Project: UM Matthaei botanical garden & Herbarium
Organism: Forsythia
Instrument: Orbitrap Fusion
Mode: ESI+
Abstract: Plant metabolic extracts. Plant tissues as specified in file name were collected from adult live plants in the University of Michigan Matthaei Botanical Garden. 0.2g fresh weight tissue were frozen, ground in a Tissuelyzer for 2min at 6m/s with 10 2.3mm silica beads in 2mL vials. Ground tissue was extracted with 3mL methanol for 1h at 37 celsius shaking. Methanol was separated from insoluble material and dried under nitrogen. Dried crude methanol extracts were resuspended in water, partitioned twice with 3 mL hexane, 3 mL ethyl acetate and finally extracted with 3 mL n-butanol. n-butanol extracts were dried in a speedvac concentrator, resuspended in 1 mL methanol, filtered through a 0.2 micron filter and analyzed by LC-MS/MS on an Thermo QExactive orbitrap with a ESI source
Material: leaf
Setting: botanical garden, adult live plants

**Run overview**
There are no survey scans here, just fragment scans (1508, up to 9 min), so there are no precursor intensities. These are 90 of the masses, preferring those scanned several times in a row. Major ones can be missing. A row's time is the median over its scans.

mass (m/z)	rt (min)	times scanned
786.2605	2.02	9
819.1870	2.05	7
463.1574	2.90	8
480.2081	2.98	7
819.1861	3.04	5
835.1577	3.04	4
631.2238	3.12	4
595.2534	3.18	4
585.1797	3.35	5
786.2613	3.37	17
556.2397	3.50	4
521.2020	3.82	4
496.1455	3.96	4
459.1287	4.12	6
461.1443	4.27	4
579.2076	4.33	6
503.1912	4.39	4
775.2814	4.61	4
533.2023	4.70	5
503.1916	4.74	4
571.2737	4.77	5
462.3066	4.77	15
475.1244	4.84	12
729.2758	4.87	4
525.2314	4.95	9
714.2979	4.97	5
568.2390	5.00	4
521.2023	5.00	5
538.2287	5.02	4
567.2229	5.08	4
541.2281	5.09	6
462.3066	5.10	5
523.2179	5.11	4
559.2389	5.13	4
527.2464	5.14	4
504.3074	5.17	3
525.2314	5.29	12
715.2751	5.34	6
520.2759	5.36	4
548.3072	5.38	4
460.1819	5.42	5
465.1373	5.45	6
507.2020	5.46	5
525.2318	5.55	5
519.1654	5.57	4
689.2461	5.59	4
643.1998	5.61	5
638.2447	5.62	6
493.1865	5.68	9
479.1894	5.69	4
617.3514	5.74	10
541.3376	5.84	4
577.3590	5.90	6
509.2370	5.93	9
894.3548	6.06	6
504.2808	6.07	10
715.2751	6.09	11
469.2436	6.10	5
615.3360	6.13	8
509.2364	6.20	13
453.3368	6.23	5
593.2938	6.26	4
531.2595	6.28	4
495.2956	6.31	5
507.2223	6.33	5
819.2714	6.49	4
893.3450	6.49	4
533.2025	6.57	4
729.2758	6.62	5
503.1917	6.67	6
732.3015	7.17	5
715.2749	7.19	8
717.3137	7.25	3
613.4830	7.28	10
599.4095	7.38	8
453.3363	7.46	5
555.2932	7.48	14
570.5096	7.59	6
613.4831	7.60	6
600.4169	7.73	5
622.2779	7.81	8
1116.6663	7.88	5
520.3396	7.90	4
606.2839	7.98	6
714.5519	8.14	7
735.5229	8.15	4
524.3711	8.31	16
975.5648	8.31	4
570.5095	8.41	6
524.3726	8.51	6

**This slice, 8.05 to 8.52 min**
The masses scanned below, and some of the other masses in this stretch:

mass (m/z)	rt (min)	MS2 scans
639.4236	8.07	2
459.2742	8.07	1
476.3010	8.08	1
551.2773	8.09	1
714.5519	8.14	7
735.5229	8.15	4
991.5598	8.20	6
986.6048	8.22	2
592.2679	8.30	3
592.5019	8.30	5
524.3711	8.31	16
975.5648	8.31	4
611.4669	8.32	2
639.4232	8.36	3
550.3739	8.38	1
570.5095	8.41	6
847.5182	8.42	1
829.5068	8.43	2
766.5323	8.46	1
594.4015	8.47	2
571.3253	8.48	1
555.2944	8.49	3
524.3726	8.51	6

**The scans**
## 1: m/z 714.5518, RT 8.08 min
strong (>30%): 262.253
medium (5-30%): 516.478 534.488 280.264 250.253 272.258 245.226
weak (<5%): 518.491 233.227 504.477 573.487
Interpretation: A weak lead: HexCer 34:2;O3, C40H75NO9, [M+H]+. (p = 0.63).
Peak assignments:
  534.488 C34H64NO3+
  516.478 C34H62NO2+
  280.264 C18H34NO+
  272.258 C16H34NO2+
  262.253 C18H32N+
  250.253 C17H32N+
  233.227 C17H29+

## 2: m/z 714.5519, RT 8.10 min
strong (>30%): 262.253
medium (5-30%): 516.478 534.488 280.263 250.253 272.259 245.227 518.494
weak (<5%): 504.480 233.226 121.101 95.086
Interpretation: A weak lead: HexCer 34:2;O3, C40H75NO9, [M+H]+. (p = 0.63).
Peak assignments:
  534.488 C34H64NO3+
  518.494 C34H64NO2+
  516.478 C34H62NO2+
  504.480 C33H62NO2+
  280.263 C18H34NO+
  272.259 C16H34NO2+
  262.253 C18H32N+
  250.253 C17H32N+
  245.227 C18H29+

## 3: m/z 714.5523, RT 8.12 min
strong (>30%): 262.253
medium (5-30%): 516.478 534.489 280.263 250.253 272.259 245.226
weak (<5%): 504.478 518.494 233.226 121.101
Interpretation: A weak lead: HexCer 34:2;O3, C40H75NO9, [M+H]+. (p = 0.63).
Peak assignments:
  534.489 C34H64NO3+
  516.478 C34H62NO2+
  504.478 C33H62NO2+
  280.263 C18H34NO+
  272.259 C16H34NO2+
  262.253 C18H32N+
  250.253 C17H32N+
  245.226 C18H29+

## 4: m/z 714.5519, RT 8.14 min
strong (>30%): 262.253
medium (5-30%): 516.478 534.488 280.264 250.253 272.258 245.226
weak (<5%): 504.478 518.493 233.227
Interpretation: A weak lead: HexCer 34:2;O3, C40H75NO9, [M+H]+. (p = 0.63).
Peak assignments:
  534.488 C34H64NO3+
  518.493 C34H64NO2+
  516.478 C34H62NO2+
  504.478 C33H62NO2+
  280.264 C18H34NO+
  272.258 C16H34NO2+
  262.253 C18H32N+
  250.253 C17H32N+
  245.226 C18H29+

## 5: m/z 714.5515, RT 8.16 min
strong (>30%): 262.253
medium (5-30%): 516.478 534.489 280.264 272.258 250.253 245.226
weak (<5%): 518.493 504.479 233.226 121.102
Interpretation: A weak lead: HexCer 34:2;O3, C40H75NO9, [M+H]+. (p = 0.63).
Peak assignments:
  534.489 C34H64NO3+
  518.493 C34H64NO2+
  516.478 C34H62NO2+
  504.479 C33H62NO2+
  280.264 C18H34NO+
  272.258 C16H34NO2+
  262.253 C18H32N+
  250.253 C17H32N+
  245.226 C18H29+
  233.226 C17H29+

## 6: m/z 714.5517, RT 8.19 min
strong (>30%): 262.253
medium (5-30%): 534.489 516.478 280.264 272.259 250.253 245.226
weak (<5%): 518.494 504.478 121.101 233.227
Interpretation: A weak lead: HexCer 34:2;O3, C40H75NO9, [M+H]+. (p = 0.63).
Peak assignments:
  534.489 C34H64NO3+
  518.494 C34H64NO2+
  516.478 C34H62NO2+
  504.478 C33H62NO2+
  280.264 C18H34NO+
  272.259 C16H34NO2+
  262.253 C18H32N+
  250.253 C17H32N+
  245.226 C18H29+

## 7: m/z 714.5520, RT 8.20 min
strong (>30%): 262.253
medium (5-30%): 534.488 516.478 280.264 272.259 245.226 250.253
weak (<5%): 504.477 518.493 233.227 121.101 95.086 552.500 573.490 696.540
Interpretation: A weak lead: HexCer 34:2;O3, C40H75NO9, [M+H]+. (p = 0.63).
Peak assignments:
  534.488 C34H64NO3+
  518.493 C34H64NO2+
  516.478 C34H62NO2+
  504.477 C33H62NO2+
  280.264 C18H34NO+
  272.259 C16H34NO2+
  262.253 C18H32N+
  250.253 C17H32N+
  245.226 C18H29+
  233.227 C17H29+
  121.101 C9H13+

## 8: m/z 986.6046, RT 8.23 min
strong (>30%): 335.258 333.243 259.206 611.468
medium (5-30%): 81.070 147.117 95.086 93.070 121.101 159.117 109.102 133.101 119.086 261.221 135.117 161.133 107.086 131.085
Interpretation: Low-mass fragments fit 161.133 C12H17+, 159.117 C12H15+, 147.117 C11H15+, 135.117 C10H15+, 133.101 C10H13+, 131.085 C10H11+, 121.101 C9H13+, 119.086 C9H11+, 109.102 C8H13+, 107.086 C8H11+, 95.086 C7H11+, 93.070 C7H9+, 81.070 C6H9+.

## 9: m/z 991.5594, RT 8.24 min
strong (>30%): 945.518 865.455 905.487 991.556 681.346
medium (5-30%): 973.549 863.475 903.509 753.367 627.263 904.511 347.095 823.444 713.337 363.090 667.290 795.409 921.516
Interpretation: Neutral losses: H2O to 973.549, C2H6O to 945.518.

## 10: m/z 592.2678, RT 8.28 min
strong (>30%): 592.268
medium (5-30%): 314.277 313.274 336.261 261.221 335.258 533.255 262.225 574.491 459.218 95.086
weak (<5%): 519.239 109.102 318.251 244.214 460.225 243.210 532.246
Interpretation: Neutral losses: C5H8O4 to 460.225. Low-mass fragments fit 109.102 C8H13+, 95.086 C7H11+.

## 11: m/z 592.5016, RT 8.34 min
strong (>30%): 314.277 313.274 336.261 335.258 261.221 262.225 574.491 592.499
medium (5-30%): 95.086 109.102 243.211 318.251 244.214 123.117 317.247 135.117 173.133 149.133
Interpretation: Neutral losses: H2O to 574.491. Low-mass fragments fit 173.133 C13H17+, 149.133 C11H17+, 135.117 C10H15+, 123.117 C9H15+, 109.102 C8H13+, 95.086 C7H11+.

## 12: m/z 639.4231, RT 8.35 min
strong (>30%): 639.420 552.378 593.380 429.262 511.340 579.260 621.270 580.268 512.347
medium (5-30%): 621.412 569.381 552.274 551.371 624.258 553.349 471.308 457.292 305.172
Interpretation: Neutral losses: H2O to 621.412. Formula candidates: C34H59N2O9+, score 0.22.

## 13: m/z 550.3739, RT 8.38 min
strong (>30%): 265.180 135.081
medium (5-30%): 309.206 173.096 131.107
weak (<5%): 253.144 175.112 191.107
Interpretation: Tentatively CCCCOCCOCC(O)COc1ccc(C(C)(C)c2ccc(OCC(O)COCCCC)cc2)cc1 (C31H48O7, [M+NH4]+). (p = 0.65). Likely class: Benzene and substituted derivatives.
Chance of each structure for C31H48O7 [M+NH4]+:
  CCCCOCCOCC(O)COc1ccc(C(C)(C)c2ccc(OCC(O)COCCCC)cc2)cc1: 0.65
  CC(C)COCCOCC(O)COc1ccc(C(C)(C)c2ccc(OCC(O)COCC(C)C)cc2)cc1 (in silico): 0.03
  something else: 0.32
Peak assignments:
  309.206 C18H29O4+
  265.180 C16H25O3+
  253.144 C14H21O4+
  173.096 C12H13O+
  135.081 C9H11O+
  131.107 C7H15O2+

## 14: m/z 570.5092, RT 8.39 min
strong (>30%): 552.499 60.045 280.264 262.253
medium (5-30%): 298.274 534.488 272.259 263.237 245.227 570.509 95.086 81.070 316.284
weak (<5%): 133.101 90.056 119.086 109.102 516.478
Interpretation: C34H68NO5+; most likely C34H67NO5 as [M+H]+. No structure assigned. (p = 1.00).
Peak assignments:
  570.509 C34H68NO5+ (precursor)
  552.499 C34H66NO4+ (H2O lost)
  534.488 C34H64NO3+ (2 H2O lost)
  516.478 C34H62NO2+ (3 H2O lost)
  298.274 C18H36NO2+
  280.264 C18H34NO+
  272.259 C16H34NO2+
  263.237 C18H31O+
  262.253 C18H32N+
  245.227 C18H29+
  133.101 C10H13+
  119.086 C9H11+
  109.102 C8H13+
  95.086 C7H11+
  90.056 C3H8NO2+
  81.070 C6H9+
  60.045 C2H6NO+

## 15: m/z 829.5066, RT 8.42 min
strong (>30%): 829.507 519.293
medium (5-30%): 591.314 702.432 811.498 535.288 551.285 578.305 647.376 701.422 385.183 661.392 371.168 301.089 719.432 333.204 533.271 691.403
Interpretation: Neutral losses: H2O to 811.498.

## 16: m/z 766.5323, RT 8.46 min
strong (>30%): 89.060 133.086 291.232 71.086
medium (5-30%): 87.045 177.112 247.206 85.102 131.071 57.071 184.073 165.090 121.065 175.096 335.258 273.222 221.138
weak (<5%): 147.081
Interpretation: [M+NH4]+ of C39H72O13; a weak lead is CCCCCCCCCc1ccc(OCCOCCOCCOCCOCCOCCOCCOCCOCCOCCOCCOCCO)cc1 or something close to it. (p = 0.52).
Chance of each structure for C39H72O13 [M+NH4]+:
  CCCCCCCCCc1ccc(OCCOCCOCCOCCOCCOCCOCCOCCOCCOCCOCCOCCO)cc1: 0.22
  CCCCCCC(C)(C)c1ccc(OCCOCCOCCOCCOCCOCCOCCOCCOCCOCCOCCOCCO)cc1: 0.03
  something else: 0.75
Peak assignments:
  335.258 C21H35O3+
  291.232 C19H31O2+
  273.222 C19H29O+
  247.206 C17H27O+
  221.138 C10H21O5+
  177.112 C8H17O4+
  175.096 C8H15O4+
  147.081 C10H11O+
  133.086 C6H13O3+
  131.071 C6H11O3+
  121.065 C8H9O+
  89.060 C4H9O2+
  87.045 C4H7O2+
  85.102 C6H13+
  71.086 C5H11+
  57.071 C4H9+

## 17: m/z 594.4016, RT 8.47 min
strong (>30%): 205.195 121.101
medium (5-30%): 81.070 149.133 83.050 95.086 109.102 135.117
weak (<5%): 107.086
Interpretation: C33H56NO8+; most likely C33H52O8 as [M+NH4]+. No structure assigned. (p = 0.98).
Peak assignments:
  205.195 C15H25+
  149.133 C11H17+
  135.117 C10H15+
  121.101 C9H13+
  109.102 C8H13+
  95.086 C7H11+
  83.050 C5H7O+
  81.070 C6H9+

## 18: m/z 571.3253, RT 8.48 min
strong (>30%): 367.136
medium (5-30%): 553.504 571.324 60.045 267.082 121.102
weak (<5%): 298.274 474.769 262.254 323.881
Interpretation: Low-mass fragments fit 121.102 C9H13+, 60.045 C2H6NO+.

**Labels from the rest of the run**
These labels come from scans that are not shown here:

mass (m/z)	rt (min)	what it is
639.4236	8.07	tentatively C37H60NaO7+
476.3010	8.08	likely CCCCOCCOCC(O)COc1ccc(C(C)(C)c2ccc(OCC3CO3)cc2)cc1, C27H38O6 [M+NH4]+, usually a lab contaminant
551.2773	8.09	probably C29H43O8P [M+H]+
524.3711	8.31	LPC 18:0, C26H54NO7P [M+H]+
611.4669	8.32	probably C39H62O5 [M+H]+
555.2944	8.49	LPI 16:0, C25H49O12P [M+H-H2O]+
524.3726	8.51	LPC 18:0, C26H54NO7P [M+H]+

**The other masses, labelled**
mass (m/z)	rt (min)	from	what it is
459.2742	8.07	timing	probably [M+H]+ of the molecule that gives 476.3010 (C27H38O6), usually a lab contaminant
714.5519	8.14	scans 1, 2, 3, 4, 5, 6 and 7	tentatively HexCer 34:2;O3, C40H75NO9 [M+H]+
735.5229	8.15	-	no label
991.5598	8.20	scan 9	no label
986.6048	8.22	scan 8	no label
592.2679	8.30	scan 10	no label
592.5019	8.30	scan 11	no label
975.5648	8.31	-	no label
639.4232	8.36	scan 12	no label
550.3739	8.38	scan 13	tentatively CCCCOCCOCC(O)COc1ccc(C(C)(C)c2ccc(OCC(O)COCCCC)cc2)cc1, C31H48O7 [M+NH4]+, usually a lab contaminant
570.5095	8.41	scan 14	probably C34H67NO5 [M+H]+
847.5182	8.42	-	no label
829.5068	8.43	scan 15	no label
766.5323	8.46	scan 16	tentatively CCCCCCCCCc1ccc(OCCOCCOCCOCCOCCOCCOCCOCCOCCOCCOCCOCCO)cc1 or an isomer, C39H72O13 [M+NH4]+, usually a lab contaminant
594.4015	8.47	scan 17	probably C33H52O8 [M+NH4]+
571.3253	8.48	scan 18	no label

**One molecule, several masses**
- At 8.08 min, 2 masses probably come from one molecule, likely CCCCOCCOCC(O)COc1ccc(C(C)(C)c2ccc(OCC3CO3)cc2)cc1 (C27H38O6), usually a lab contaminant: 476.3010 [M+NH4]+ and 459.2742 [M+H]+.